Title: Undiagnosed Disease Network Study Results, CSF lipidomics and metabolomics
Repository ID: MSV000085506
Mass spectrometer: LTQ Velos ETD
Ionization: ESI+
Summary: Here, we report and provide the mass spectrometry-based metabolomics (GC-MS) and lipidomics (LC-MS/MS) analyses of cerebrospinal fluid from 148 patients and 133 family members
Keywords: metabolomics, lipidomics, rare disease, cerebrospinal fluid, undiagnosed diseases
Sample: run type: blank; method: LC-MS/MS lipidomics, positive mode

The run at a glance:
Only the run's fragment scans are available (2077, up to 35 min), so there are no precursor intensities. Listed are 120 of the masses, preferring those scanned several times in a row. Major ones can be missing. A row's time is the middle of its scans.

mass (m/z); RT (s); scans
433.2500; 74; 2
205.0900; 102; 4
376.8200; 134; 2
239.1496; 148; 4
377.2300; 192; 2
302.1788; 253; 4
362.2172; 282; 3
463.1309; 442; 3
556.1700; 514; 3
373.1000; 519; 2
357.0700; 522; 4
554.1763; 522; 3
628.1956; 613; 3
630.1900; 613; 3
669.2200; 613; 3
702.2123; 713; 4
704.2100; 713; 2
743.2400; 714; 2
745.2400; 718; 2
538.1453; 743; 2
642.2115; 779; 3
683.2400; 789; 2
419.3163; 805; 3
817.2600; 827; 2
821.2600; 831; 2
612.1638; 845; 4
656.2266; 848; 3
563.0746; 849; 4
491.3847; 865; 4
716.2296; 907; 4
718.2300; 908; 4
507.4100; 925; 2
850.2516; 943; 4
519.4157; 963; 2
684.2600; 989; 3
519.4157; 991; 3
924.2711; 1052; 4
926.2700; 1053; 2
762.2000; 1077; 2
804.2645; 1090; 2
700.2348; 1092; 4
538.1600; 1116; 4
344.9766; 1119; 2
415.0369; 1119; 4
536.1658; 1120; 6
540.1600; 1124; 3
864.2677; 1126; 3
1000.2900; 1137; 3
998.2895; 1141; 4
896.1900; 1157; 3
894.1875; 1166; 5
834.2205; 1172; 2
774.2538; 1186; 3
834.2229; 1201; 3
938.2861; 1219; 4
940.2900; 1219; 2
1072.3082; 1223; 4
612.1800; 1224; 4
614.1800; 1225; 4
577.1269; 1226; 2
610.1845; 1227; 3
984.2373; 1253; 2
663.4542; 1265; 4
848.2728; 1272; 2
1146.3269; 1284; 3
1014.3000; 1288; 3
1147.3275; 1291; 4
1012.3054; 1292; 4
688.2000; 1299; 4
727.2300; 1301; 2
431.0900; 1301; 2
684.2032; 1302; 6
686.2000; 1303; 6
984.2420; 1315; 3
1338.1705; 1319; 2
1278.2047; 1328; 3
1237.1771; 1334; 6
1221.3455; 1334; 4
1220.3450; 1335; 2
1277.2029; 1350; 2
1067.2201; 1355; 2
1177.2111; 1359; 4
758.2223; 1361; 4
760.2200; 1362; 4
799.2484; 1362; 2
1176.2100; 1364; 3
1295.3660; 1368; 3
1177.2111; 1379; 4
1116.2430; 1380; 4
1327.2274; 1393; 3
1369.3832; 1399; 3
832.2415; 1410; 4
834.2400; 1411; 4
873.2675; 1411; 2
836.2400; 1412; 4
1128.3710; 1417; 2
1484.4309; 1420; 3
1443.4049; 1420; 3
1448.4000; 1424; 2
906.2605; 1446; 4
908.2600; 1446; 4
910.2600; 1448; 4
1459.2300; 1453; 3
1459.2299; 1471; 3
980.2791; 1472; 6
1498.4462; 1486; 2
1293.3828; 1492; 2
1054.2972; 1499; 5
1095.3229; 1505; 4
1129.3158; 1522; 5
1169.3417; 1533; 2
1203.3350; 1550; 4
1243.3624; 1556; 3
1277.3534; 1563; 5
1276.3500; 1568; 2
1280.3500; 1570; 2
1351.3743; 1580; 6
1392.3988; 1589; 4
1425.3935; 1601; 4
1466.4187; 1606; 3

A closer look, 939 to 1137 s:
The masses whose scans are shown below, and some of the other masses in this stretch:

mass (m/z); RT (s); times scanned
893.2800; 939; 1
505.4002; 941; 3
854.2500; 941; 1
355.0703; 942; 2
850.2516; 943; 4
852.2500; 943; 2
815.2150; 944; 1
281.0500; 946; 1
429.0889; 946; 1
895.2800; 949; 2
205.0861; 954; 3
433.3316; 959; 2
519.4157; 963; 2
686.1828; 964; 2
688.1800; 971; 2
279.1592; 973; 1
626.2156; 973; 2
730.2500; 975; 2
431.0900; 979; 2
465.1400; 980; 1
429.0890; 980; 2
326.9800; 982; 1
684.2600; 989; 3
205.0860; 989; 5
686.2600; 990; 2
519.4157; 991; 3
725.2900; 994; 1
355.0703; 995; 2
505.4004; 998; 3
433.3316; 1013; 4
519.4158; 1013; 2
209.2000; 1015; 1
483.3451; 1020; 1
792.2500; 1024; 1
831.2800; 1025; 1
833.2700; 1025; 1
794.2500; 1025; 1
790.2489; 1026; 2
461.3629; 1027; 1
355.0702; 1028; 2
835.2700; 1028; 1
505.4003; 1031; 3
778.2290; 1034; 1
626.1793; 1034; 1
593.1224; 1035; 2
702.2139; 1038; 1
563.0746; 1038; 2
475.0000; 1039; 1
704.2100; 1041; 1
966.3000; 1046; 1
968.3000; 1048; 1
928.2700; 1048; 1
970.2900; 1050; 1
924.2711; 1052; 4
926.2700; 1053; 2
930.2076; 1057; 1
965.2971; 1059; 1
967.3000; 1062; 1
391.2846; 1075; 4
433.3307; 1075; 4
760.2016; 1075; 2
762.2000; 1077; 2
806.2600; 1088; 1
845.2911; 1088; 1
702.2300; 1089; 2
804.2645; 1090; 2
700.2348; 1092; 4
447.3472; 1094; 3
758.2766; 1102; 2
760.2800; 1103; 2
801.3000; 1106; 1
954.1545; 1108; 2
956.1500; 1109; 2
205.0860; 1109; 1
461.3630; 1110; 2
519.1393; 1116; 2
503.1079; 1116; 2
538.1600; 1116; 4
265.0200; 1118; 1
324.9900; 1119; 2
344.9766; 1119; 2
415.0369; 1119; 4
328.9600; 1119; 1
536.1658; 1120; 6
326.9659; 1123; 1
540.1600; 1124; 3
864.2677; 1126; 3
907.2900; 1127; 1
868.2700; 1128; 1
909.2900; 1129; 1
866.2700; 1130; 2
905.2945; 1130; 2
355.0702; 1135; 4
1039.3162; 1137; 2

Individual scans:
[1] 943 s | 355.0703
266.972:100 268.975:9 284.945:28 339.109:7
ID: Reads as siloxane background ion. A better scan would help confirm this. Estimated probability 0.93.

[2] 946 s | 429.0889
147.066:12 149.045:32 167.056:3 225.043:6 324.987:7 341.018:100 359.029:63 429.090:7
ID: Reads as siloxane background ion. Estimated probability 0.95.

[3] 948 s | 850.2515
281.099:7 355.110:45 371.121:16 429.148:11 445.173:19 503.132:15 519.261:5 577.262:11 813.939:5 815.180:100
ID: Reads as siloxane background ion. A better scan would help confirm this. Estimated probability 0.93.

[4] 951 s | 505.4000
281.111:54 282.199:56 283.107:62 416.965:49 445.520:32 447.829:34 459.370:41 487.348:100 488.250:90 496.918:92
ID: Best ion formula, uncertain: C30H53N2O4+. A better scan would help confirm this. Much of the strong signal is not assigned to this ion.

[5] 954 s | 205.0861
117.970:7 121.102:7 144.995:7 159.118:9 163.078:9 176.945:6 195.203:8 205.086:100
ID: Best ion formula, uncertain: C12H13O3+. A better scan would help confirm this.

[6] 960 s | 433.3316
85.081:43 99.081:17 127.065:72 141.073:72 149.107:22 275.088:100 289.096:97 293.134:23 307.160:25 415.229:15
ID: Best ion formula, uncertain: C27H45O4+. A better scan would help confirm this. Much of the strong signal is not assigned to this ion.

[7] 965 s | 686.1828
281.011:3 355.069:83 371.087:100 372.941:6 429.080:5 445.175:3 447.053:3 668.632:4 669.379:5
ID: Reads as siloxane background ion. A better scan would help confirm this. Estimated probability 0.93.

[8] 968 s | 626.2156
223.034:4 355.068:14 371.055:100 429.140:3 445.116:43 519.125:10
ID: Reads as siloxane background ion. A better scan would help confirm this. Estimated probability 0.93.

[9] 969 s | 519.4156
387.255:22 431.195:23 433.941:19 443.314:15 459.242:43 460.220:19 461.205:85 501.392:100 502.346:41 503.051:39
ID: Best ion formula, uncertain: C31H55N2O4+. A better scan would help confirm this. Much of the strong signal is not assigned to this ion.

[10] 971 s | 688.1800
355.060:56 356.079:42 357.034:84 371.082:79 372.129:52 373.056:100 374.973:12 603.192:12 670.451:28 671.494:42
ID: Reads as siloxane background ion. A better scan would help confirm this. Estimated probability 0.93.

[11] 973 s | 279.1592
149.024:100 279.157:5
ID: C16H23O4+; most likely C16H22O4 as [M+H]+. No structure assigned. Estimated probability 0.84.
Structure candidates for C16H22O4 [M+H]+, most likely first:
- Octyl hydrogen phthalate, CCCCCCCCOC(=O)c1ccccc1C(=O)O 25%
- Diisobutyl phthalate, CC(C)COC(=O)c1ccccc1C(=O)OCC(C)C 6%
- Dibutyl phthalate, CCCCOC(=O)c1ccccc1C(=O)OCCCC 5%
- other 64%
Assigned peaks:
- 279.157 precursor
- 149.024 C8H5O3+

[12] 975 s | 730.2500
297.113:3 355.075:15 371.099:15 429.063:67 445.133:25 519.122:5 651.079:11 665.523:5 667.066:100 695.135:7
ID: Reads as siloxane background ion. A better scan would help confirm this. Estimated probability 0.93.

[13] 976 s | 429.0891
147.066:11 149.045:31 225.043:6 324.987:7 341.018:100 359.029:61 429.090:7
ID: Reads as siloxane background ion. Estimated probability 0.95.

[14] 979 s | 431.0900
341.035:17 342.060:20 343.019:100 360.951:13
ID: Reads as inorganic or metal-containing ion. A better scan would help confirm this. Estimated probability 0.78.

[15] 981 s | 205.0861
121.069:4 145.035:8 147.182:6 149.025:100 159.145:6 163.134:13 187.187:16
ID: C12H13O3+; most likely C12H12O3 as [M+H]+. No structure assigned. Estimated probability 0.74.
Assigned peaks:
- 149.025 C8H5O3+ (C4H8 lost)

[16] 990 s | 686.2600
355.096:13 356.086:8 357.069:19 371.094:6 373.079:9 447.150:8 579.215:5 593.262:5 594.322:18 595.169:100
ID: Reads as siloxane background ion. A better scan would help confirm this. Estimated probability 0.93.

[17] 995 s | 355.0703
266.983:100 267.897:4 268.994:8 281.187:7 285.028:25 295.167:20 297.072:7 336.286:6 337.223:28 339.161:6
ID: Reads as siloxane background ion. A better scan would help confirm this. Estimated probability 0.93.

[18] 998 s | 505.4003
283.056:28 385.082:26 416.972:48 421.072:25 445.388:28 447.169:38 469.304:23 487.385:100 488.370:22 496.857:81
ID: Best ion formula, uncertain: C30H53N2O4+.

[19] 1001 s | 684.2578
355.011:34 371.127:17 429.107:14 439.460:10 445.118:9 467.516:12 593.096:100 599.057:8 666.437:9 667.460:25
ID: Best ion formula, uncertain: C24H46NO21+. Much of the strong signal is not assigned to this ion.

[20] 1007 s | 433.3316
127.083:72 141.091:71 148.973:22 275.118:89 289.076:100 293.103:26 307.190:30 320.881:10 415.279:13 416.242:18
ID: Best ion formula, uncertain: C27H45O4+. A better scan would help confirm this. Much of the strong signal is not assigned to this ion.

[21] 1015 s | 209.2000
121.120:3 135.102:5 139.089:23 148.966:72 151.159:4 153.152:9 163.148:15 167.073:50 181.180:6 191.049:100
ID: Best ion formula, uncertain: C13H25N2+. A better scan would help confirm this. Much of the strong signal is not assigned to this ion.

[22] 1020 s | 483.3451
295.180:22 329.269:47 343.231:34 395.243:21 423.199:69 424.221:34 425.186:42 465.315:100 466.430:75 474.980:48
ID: Best ion formula, uncertain: C29H48NaO4+. Another ion of the same compound would help confirm this.

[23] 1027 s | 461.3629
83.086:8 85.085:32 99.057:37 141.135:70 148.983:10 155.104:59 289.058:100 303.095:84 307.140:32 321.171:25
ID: Best ion formula, uncertain: C29H49O4+. A better scan would help confirm this. Much of the strong signal is not assigned to this ion.

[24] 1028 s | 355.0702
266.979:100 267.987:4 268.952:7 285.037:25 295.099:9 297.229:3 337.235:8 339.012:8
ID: Reads as siloxane background ion. A better scan would help confirm this. Estimated probability 0.93.

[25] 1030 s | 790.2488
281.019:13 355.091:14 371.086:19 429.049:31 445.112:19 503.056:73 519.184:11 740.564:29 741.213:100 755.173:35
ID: Reads as siloxane background ion. A better scan would help confirm this. Estimated probability 0.93.

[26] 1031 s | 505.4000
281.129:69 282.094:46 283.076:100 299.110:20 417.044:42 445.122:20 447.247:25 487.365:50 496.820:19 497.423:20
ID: Best ion formula, uncertain: C30H53N2O4+. A better scan would help confirm this. Much of the strong signal is not assigned to this ion.

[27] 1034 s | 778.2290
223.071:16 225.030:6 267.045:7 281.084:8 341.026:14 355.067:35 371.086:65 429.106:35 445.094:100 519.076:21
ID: Reads as siloxane background ion. A better scan would help confirm this. Estimated probability 0.93.

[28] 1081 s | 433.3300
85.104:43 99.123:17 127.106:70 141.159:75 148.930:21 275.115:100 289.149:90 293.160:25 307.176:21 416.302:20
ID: Best ion formula, uncertain: C27H45O4+. A better scan would help confirm this. Much of the strong signal is not assigned to this ion.

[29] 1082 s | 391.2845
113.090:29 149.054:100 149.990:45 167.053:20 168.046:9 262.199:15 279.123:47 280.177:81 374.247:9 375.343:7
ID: Best ion formula, uncertain: C24H39O4+. A better scan would help confirm this. Much of the strong signal is not assigned to this ion.

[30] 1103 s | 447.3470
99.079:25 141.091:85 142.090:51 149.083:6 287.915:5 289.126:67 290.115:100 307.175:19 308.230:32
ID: Best ion formula, uncertain: C28H47O4+. Much of the strong signal is not assigned to this ion.

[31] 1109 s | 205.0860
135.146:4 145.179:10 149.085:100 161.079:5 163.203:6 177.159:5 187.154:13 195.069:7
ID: Best ion formula, uncertain: C12H13O3+. A better scan would help confirm this. Much of the strong signal is not assigned to this ion.

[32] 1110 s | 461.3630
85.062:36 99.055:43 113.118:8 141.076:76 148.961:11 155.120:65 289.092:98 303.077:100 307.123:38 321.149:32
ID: Best ion formula, uncertain: C29H49O4+. A better scan would help confirm this. Much of the strong signal is not assigned to this ion.

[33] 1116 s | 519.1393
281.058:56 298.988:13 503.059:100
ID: Reads as siloxane background ion. A better scan would help confirm this. Estimated probability 0.93.

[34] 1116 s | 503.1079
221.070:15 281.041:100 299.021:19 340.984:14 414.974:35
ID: Reads as siloxane background ion. A better scan would help confirm this. Estimated probability 0.93.

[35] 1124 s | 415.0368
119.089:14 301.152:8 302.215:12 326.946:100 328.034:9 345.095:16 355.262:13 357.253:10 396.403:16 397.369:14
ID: Reads as inorganic or metal-containing ion. A better scan would help confirm this. Estimated probability 0.78.

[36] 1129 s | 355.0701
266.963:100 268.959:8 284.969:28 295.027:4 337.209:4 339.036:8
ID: Reads as inorganic or metal-containing ion. Estimated probability 0.80.

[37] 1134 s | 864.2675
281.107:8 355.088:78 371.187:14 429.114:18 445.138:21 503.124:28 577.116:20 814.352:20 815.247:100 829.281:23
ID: Reads as siloxane background ion. A better scan would help confirm this. Estimated probability 0.93.

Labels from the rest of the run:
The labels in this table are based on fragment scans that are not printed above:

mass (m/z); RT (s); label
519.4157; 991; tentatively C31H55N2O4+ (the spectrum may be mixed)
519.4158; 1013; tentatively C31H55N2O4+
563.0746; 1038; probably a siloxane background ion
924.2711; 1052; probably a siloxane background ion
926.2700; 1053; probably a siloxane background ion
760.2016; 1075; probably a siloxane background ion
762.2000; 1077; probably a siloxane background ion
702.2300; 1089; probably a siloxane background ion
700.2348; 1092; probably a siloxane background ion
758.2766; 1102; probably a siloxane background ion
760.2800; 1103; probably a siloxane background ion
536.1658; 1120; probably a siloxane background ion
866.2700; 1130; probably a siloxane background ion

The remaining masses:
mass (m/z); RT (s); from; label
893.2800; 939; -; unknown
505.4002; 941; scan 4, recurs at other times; tentatively C30H53N2O4+ (the spectrum may be mixed) (perhaps background, or a peak's tail)
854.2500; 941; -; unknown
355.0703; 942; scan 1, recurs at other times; probably a siloxane background ion (perhaps background, or a peak's tail)
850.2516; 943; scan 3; probably a siloxane background ion
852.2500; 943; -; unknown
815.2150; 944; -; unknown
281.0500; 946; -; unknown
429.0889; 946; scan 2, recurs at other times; probably a siloxane background ion (perhaps background, or a peak's tail)
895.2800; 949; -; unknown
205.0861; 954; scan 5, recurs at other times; tentatively C12H13O3+ (perhaps background, or a peak's tail)
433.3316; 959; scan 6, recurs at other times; tentatively C27H45O4+ (the spectrum may be mixed) (perhaps background, or a peak's tail)
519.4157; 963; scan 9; tentatively C31H55N2O4+ (the spectrum may be mixed)
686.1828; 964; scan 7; probably a siloxane background ion
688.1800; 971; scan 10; probably a siloxane background ion
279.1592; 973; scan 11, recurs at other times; probably C16H22O4 [M+H]+ (perhaps background, or a peak's tail)
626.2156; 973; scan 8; probably a siloxane background ion
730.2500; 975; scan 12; probably a siloxane background ion
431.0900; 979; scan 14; probably an inorganic or metal-containing ion
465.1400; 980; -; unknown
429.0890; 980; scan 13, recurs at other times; probably a siloxane background ion (perhaps background, or a peak's tail)
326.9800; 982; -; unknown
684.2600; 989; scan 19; tentatively C24H46NO21+ (the spectrum may be mixed)
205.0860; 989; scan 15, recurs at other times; probably C12H12O3 [M+H]+ (perhaps background, or a peak's tail)
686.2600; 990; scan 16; probably a siloxane background ion
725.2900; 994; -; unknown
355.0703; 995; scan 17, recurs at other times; probably a siloxane background ion (perhaps background, or a peak's tail)
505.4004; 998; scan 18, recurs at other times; tentatively C30H53N2O4+ (perhaps background, or a peak's tail)
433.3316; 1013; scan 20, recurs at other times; tentatively C27H45O4+ (the spectrum may be mixed) (perhaps background, or a peak's tail)
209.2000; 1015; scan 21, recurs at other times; tentatively C13H25N2+ (the spectrum may be mixed) (perhaps background, or a peak's tail)
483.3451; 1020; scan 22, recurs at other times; tentatively C29H48NaO4+ (perhaps background, or a peak's tail)
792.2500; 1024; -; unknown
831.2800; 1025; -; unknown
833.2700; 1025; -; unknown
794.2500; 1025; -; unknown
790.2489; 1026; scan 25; probably a siloxane background ion
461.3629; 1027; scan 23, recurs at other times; tentatively C29H49O4+ (the spectrum may be mixed) (perhaps background, or a peak's tail)
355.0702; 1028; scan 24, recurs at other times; probably a siloxane background ion (perhaps background, or a peak's tail)
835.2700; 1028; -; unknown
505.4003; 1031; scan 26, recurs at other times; tentatively C30H53N2O4+ (the spectrum may be mixed) (perhaps background, or a peak's tail)
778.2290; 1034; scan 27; probably a siloxane background ion
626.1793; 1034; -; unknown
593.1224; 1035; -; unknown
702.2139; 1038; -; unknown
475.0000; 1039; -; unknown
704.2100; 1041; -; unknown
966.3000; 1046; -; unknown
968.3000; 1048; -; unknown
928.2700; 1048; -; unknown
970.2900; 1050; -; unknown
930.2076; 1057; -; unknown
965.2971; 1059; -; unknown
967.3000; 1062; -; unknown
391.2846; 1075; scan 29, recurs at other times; tentatively C24H39O4+ (the spectrum may be mixed) (perhaps background, or a peak's tail)
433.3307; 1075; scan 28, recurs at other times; tentatively C27H45O4+ (the spectrum may be mixed) (perhaps background, or a peak's tail)
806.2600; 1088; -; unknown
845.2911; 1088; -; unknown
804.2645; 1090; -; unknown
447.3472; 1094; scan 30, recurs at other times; tentatively C28H47O4+ (the spectrum may be mixed) (perhaps background, or a peak's tail)
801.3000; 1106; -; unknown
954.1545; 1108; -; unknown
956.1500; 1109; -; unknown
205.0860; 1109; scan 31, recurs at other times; tentatively C12H13O3+ (the spectrum may be mixed) (perhaps background, or a peak's tail)
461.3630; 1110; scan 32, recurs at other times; tentatively C29H49O4+ (the spectrum may be mixed) (perhaps background, or a peak's tail)
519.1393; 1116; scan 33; probably a siloxane background ion
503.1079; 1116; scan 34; probably a siloxane background ion
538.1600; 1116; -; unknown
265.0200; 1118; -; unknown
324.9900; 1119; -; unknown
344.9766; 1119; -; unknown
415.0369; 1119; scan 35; probably an inorganic or metal-containing ion
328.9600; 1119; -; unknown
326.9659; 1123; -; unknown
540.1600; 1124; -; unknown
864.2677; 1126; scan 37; probably a siloxane background ion
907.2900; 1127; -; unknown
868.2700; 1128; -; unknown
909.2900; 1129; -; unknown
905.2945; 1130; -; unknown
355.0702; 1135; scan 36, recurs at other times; probably an inorganic or metal-containing ion (perhaps background, or a peak's tail)
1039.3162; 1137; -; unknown